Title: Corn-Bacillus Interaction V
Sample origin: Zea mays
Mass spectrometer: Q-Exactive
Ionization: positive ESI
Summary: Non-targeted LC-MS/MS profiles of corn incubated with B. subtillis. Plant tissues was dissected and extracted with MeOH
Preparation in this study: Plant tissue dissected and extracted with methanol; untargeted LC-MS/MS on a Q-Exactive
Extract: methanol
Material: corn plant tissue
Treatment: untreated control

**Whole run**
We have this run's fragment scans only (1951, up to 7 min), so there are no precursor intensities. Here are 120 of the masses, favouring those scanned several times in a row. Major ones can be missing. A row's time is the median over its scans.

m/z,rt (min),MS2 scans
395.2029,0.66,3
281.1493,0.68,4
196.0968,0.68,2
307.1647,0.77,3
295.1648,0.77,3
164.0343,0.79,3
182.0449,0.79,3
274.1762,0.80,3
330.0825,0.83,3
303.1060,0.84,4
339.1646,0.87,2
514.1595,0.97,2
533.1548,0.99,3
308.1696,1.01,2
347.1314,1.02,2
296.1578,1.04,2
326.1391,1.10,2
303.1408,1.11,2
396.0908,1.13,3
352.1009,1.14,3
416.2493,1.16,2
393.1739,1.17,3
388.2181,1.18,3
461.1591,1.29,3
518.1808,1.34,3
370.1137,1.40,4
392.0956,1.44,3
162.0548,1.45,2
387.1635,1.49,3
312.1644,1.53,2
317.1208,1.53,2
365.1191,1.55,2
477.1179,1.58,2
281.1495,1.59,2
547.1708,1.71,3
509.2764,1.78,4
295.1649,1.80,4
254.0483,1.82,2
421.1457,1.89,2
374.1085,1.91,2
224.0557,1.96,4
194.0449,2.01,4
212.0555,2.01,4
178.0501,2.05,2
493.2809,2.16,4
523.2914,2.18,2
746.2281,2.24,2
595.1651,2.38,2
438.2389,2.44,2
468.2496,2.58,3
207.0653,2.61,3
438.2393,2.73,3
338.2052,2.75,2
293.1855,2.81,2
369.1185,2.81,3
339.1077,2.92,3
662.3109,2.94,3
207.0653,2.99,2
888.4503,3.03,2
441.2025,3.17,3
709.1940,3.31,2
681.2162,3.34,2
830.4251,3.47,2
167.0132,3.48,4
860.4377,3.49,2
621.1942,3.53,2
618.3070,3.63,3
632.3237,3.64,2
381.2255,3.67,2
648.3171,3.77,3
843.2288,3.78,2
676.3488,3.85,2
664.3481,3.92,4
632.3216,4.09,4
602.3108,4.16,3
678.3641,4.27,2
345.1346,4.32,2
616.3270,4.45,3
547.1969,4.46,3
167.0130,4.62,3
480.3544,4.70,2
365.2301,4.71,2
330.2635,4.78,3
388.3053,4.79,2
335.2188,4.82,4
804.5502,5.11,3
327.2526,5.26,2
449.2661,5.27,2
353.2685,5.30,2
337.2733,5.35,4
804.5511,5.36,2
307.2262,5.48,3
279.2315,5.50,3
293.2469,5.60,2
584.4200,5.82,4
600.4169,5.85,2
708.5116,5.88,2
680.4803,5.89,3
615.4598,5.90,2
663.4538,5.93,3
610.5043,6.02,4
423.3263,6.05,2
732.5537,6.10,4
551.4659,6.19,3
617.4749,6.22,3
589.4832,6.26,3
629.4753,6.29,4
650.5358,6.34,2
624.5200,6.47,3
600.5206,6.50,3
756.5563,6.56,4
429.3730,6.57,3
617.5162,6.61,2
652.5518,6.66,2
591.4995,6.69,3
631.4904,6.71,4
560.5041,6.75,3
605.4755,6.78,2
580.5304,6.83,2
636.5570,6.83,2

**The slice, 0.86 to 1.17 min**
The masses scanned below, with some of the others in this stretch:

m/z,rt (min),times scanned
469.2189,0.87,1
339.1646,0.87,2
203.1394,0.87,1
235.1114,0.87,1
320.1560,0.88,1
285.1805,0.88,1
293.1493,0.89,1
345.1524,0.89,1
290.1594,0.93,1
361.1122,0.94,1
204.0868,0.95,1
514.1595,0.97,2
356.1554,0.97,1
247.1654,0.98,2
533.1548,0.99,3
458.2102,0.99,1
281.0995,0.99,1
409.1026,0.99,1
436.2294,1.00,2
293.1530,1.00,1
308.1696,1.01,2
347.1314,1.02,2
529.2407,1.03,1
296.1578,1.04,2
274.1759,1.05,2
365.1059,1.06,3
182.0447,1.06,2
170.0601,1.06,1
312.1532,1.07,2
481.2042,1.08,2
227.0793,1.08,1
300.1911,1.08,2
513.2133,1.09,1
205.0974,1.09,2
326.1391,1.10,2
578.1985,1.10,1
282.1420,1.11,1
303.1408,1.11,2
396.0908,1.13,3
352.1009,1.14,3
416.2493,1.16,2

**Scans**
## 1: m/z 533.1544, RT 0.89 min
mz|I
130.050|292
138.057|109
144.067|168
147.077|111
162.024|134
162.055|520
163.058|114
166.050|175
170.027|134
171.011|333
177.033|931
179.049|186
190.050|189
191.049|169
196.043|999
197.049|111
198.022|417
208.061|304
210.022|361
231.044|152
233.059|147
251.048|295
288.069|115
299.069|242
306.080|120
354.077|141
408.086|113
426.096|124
Ion C20H29N4O11S+, likely [M+H]+ of C20H28N4O11S; structure open. Estimated probability 0.76. Likely class: Carboxylic acids and derivatives. This scan alone may not settle the call.
Annotated peaks:
  130.050 C5H8NO3+
  144.067 C9H8N2+•
  147.077 C5H11N2O3+
  162.024 C8H6N2S+•
  162.055 C9H8NO2+
  166.050 C8H8NO3+
  170.027 C7H8NO2S+
  171.011 C7H7O3S+
  190.050 C10H8NO3+
  196.043 C9H10NO2S+
  198.022 C8H8NO3S+
  208.061 C10H10NO4+
  210.022 C9H8NO3S+
  299.069 C12H15N2O5S+
  408.086 C17H18N3O7S+
  426.096 C17H20N3O8S+ (C3H9NO3 lost)

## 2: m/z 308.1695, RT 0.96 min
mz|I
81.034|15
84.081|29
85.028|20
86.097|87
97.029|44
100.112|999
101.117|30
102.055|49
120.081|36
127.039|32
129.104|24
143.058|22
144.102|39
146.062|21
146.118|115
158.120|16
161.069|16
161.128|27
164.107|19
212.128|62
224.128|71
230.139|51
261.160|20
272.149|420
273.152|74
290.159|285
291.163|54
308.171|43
Tentative composition C13H26NO7+. Estimated probability 0.56.
Annotated peaks:
  86.097 C5H12N+
  97.029 C5H5O2+
  100.112 C6H14N+
  102.055 C4H8NO2+
  146.118 C7H16NO2+ (C6H10O5 lost)
  212.128 C11H18NO3+
  224.128 C12H18NO3+
  230.139 C11H20NO4+ (C2H6O3 lost)
  272.149 C13H22NO5+ (2 H2O lost)
  290.159 C13H24NO6+ (H2O lost)
  308.171 C13H26NO7+ precursor

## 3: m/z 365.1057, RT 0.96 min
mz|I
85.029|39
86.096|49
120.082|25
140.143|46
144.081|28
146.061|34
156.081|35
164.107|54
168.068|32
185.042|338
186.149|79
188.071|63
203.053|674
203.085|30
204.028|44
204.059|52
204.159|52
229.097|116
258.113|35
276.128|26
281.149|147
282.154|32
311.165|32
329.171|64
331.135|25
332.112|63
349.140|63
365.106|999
Ion formula C12H22NaO11+; adduct and structure open. Estimated probability 0.99.
Annotated peaks:
  85.029 C4H5O2+
  185.042 C6H10NaO5+ (C6H12O6 lost)
  203.053 C6H12NaO6+ (C6H10O5 lost)
  365.106 C12H22NaO11+ precursor

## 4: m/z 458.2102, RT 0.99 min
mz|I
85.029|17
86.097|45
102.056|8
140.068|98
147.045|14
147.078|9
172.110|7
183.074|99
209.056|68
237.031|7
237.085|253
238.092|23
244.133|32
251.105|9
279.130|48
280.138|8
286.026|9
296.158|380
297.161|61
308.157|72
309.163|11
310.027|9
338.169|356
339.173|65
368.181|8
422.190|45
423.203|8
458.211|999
Tentative composition C18H33N3NaO9+. This ion alone may not settle the call. Estimated probability 0.71.
Annotated peaks:
  85.029 C4H5O2+
  86.097 C5H12N+
  140.068 C5H11NNaO2+
  183.074 C6H12N2NaO3+
  237.085 C9H14N2NaO4+
  238.092 C8H16NO7+
  244.133 C15H18NO2+
  279.130 C12H20N2NaO4+ (C6H13NO5 lost)
  296.158 C12H23N3NaO4+ (C6H10O5 lost)
  308.157 C13H23N3NaO4+ (C5H10O5 lost)
  338.169 C14H25N3NaO5+ (C4H8O4 lost)
  458.211 C18H33N3NaO9+ precursor

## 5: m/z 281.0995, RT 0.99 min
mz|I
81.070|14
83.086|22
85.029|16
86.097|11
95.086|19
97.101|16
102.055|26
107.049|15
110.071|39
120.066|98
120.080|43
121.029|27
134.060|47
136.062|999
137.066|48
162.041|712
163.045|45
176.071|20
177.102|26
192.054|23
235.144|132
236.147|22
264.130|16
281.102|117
[M+H]+ of C10H12N6O4; best candidate, uncertain: 3-hydroxy-2-(7H-purin-6-ylcarbamoylamino)butanoic acid, CC(O)C(NC(=O)Nc1ncnc2nc[nH]c12)C(=O)O. Estimated probability 0.64.
Possible structures for C10H12N6O4 [M+H]+ (probability):
  3-hydroxy-2-(7H-purin-6-ylcarbamoylamino)butanoic acid, CC(O)C(NC(=O)Nc1ncnc2nc[nH]c12)C(=O)O 0.64
  other 0.36
Annotated peaks:
  120.066 C4H10NO3+ (C6H3N5O lost)
  136.062 C5H6N5+ (C5H7NO4 lost)
  162.041 C6H4N5O+ (C4H9NO3 lost)
  281.102 C10H13N6O4+ precursor

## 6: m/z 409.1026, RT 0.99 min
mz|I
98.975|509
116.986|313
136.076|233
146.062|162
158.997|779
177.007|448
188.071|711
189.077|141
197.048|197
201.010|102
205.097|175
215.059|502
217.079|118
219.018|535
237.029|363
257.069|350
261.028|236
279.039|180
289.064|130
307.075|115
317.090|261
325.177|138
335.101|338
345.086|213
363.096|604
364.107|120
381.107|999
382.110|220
Likely metal adduct ion. Estimated probability 0.64.

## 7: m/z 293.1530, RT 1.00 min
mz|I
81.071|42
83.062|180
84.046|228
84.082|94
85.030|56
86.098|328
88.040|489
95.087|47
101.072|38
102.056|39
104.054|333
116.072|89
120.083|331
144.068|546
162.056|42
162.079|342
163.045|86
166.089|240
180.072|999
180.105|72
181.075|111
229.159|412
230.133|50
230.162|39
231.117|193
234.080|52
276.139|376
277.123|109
Ion formula C12H25N2O4S+; adduct and structure open. This scan alone may not settle the call.

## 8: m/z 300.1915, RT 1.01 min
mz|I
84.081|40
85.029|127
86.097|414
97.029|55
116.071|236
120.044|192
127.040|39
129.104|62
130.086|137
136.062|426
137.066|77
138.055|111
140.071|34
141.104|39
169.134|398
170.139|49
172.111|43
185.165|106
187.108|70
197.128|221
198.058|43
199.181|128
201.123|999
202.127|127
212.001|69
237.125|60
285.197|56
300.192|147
Ion C14H26N3O4+, likely [M+H]+ of C14H25N3O4; structure open. This scan alone may not settle the call. Estimated probability 0.81.
Possible structures for C14H25N3O4 [M+H]+ (probability):
  Ile-Pro-Ala, CCC(C)C(N)C(=O)N1CCCC1C(=O)NC(C)C(=O)O 0.14
  Leu-Pro-Ala, CC(C)CC(N)C(=O)N1CCCC1C(=O)NC(C)C(=O)O 0.03
  other 0.83
Annotated peaks:
  85.029 C4H5O2+
  86.097 C5H12N+
  116.071 C5H10NO2+ (C9H16N2O2 lost)
  120.044 C7H6NO+
  130.086 C6H12NO2+ (C8H14N2O2 lost)
  138.055 C7H8NO2+ (C7H18N2O2 lost)
  169.134 C9H17N2O+ (C5H9NO3 lost)
  185.165 C10H21N2O+ (C4H5NO3 lost)
  187.108 C8H15N2O3+ (C6H11NO lost)
  197.128 C10H17N2O2+ (C4H9NO2 lost)
  199.181 C11H23N2O+ (C3H3NO3 lost)
  201.123 C9H17N2O3+ (C5H9NO lost)
  300.192 C14H26N3O4+ precursor

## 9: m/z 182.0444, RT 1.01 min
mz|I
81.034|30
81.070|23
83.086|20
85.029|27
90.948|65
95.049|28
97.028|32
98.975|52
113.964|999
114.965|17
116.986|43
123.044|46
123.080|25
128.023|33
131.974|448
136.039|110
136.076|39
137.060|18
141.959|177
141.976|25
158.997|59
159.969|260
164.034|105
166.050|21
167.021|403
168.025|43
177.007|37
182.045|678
Tentative composition C8H8NO4+. This scan alone may not settle the call. Some main peaks are unassigned, so the spectrum may be mixed.

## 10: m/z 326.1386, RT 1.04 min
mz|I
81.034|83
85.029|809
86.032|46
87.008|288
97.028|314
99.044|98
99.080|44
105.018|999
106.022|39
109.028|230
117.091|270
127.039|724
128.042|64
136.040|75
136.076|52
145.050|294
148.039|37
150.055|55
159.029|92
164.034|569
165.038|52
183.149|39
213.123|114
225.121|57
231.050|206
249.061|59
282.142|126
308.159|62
Candidate ion formulas, none certain: C19H20NO4+ 0.68. Top candidate: [M+H]+ of C19H19NO4. Under C19H20NO4+: assigned product ions: 164.034 C8H6NO3+, 150.055 C8H8NO2+, 145.050 C6H9O4+, 136.076 C8H10NO+, 136.040 C7H6NO2+, 127.039 C6H7O3+, 117.091 C6H13O2+, 109.028 C6H5O2+, 105.018 C3H5O4+, 99.080 C6H11O+, 99.044 C5H7O2+, 97.028 C5H5O2+, 87.008 C3H3O3+, 85.029 C4H5O2+, 81.034 C5H5O+.

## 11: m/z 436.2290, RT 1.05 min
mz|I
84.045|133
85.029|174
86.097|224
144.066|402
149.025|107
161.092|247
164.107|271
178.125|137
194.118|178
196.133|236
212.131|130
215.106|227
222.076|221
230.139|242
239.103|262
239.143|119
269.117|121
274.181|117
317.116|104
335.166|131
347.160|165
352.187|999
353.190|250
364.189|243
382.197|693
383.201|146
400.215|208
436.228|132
Ion C18H34N3O9+, likely [M+H]+ of C18H33N3O9; structure open. Estimated probability 0.76.
Annotated peaks:
  84.045 C4H6NO+
  85.029 C4H5O2+
  86.097 C5H12N+
  144.066 C6H10NO3+
  161.092 C6H13N2O3+
  164.107 C10H14NO+
  194.118 C11H16NO2+
  196.133 C11H18NO2+
  212.131 C14H16N2+•
  215.106 C14H15O2+
  222.076 C11H12NO4+
  230.139 C11H20NO4+
  239.103 C11H15N2O4+
  239.143 C17H19O+
  274.181 C17H24NO2+
  347.160 C18H23N2O5+
  352.187 C17H26N3O5+
  364.189 C18H26N3O5+
  382.197 C18H28N3O6+ (3 H2O lost)
  436.228 C18H34N3O9+ precursor

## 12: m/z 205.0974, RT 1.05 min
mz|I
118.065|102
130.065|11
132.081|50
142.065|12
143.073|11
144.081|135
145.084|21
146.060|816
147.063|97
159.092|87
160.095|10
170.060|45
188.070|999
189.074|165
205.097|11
Putatively Tryptophan (C11H12N2O2, [M+H]+): c1[nH]c2ccccc2c1CC(N)C(=O)O The isomer O=C(O)CNCc1c[nH]c2ccccc12 fits about as well. (Organoheterocyclic compounds / Indoles and derivatives).
Annotated peaks:
  118.065 C8H8N+ (C3H5NO2 lost)
  130.065 C9H8N+ (C2H5NO2 lost)
  132.081 C9H10N+ (C2H3NO2 lost)
  142.065 C10H8N+ (CH5NO2 lost)
  144.081 C10H10N+ (CH3NO2 lost)
  146.060 C9H8NO+ (C2H5NO lost)
  159.092 C10H11N2+ (CH2O2 lost)
  170.060 C11H8NO+ (H2O + NH3 lost)
  188.070 C11H10NO2+ (NH3 lost)
  205.097 C11H13N2O2+ precursor

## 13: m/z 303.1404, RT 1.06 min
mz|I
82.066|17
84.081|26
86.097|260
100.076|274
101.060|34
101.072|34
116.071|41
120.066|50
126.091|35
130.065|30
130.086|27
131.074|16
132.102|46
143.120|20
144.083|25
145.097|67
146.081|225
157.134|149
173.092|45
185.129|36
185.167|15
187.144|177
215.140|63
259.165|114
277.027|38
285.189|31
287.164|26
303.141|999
Small ions: 120.066 C4H10NO3+, 101.072 C4H9N2O+, 101.060 C5H9O2+, 86.097 C5H12N+, 84.081 C5H10N+, 82.066 C5H8N+. Commonly read as 86.097 (leucine or isoleucine immonium), though other structures fit.

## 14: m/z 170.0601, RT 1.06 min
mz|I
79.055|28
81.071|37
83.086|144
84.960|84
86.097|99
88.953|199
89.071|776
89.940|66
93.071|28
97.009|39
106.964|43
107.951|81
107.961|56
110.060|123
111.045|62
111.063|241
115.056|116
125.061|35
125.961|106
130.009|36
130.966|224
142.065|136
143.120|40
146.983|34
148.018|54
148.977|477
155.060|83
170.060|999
Tentative composition C11H8NO+. This ion alone may not settle the call. Some main peaks are unassigned, so the spectrum may be mixed.

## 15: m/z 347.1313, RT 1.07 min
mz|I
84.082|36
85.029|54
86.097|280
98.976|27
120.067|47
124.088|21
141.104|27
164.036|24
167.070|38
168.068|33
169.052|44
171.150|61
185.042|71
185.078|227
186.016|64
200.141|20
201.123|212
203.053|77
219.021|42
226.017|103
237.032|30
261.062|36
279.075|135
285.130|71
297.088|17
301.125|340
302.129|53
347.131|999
Neutral losses: CH2O2 to 301.125, C6H10O5 to 185.078. Small ions: 86.097 C5H12N+, 85.029 C4H5O2+. Commonly read as 86.097 (leucine or isoleucine immonium), though other structures fit.

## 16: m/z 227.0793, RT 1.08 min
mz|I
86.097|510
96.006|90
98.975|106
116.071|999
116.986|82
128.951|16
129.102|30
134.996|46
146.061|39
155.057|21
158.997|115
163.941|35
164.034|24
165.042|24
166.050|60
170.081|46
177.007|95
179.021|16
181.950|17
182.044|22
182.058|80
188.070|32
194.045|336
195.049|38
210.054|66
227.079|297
Elutes with scan 12, and the two masses fit one molecule, C11H12N2O2, as [M+H]+ there and [M+Na]+ here. [M+Na]+ of C11H12N2O2, probably Tryptophan, NC(Cc1c[nH]c2ccccc12)C(=O)O. Estimated probability 0.78. Likely class: Indoles and derivatives. This ion alone may not settle the call.
Annotated peaks:
  96.006 C2H3NNaO2+ (C9H9N lost)
  116.071 C5H10NO2+ (C6H2NNa lost)
  182.058 C10H9NNaO+ (CH3NO lost)
  227.079 C11H12N2NaO2+ precursor

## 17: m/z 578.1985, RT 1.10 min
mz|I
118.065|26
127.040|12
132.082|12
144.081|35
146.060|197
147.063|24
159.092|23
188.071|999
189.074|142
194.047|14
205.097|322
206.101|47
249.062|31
Unassigned.

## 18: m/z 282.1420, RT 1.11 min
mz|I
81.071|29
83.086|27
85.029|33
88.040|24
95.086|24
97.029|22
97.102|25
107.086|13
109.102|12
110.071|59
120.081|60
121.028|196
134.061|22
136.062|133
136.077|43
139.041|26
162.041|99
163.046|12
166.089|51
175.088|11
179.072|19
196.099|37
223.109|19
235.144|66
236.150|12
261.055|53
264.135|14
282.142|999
Small ions: 97.102 C7H13+, 97.029 C5H5O2+, 95.086 C7H11+, 88.040 C3H6NO2+, 85.029 C4H5O2+, 83.086 C6H11+, 81.071 C6H9+.

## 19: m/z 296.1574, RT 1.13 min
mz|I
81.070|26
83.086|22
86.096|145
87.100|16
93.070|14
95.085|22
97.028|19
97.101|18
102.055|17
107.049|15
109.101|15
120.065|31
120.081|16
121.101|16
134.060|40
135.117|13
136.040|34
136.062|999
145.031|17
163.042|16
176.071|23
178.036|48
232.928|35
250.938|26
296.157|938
Tentative composition C12H23N3NaO4+. This ion alone may not settle the call.

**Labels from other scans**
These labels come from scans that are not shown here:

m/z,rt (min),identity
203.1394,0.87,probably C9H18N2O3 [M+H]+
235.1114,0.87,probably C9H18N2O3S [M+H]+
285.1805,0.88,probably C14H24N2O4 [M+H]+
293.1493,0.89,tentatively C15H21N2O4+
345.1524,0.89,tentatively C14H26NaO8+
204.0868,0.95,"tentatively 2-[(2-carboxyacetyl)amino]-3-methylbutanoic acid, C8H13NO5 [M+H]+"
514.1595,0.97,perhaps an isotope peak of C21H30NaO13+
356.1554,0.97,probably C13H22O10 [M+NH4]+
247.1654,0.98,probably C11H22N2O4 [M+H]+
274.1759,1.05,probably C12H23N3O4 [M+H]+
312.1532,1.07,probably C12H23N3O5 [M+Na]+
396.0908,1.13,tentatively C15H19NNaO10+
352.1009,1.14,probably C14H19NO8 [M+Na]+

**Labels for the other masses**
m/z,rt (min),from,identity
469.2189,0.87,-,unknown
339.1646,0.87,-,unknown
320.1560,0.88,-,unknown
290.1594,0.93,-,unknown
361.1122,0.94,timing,probably [M+Na]+ of the molecule that gives 356.1554 (C13H22O10)
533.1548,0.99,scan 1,probably C20H28N4O11S [M+H]+
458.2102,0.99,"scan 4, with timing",probably [M+Na]+ of the molecule that gives 436.2294 (C18H33N3O9)
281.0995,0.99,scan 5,"tentatively 3-hydroxy-2-(7H-purin-6-ylcarbamoylamino)butanoic acid, C10H12N6O4 [M+H]+"
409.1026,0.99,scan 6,probably a metal adduct ion
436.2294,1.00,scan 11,probably C18H33N3O9 [M+H]+
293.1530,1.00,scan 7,probably C12H25N2O4S+
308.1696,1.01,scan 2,tentatively C13H26NO7+
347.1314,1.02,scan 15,unknown
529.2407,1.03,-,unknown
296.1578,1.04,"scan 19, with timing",probably [M+Na]+ of the molecule that gives 274.1759 (C12H23N3O4)
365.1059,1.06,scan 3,C12H22NaO11+
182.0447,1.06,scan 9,tentatively C8H8NO4+ (the spectrum may be mixed)
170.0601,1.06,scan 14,tentatively C11H8NO+ (the spectrum may be mixed)
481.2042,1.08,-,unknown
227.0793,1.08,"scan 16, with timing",probably [M+Na]+ of the molecule that gives 205.0974 (putatively Tryptophan or an isomer)
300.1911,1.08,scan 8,probably C14H25N3O4 [M+H]+
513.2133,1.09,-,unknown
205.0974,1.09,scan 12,"putatively Tryptophan or an isomer, C11H12N2O2 [M+H]+"
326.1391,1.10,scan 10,unknown
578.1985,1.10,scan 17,unknown
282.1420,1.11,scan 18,unknown
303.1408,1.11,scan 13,unknown
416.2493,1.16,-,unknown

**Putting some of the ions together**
- At 0.97 min, 2 masses probably come from one molecule, C13H22O10: 356.1554 [M+NH4]+ and 361.1122 [M+Na]+.
- At 1.00 min, 2 masses probably come from one molecule, C18H33N3O9: 436.2294 [M+H]+ and 458.2102 [M+Na]+.
- At 1.05 min, 2 masses probably come from one molecule, C12H23N3O4: 274.1759 [M+H]+ and 296.1578 [M+Na]+.
- At 1.09 min, 2 masses probably come from one molecule, putatively Tryptophan or an isomer (C11H12N2O2): 205.0974 [M+H]+ and 227.0793 [M+Na]+.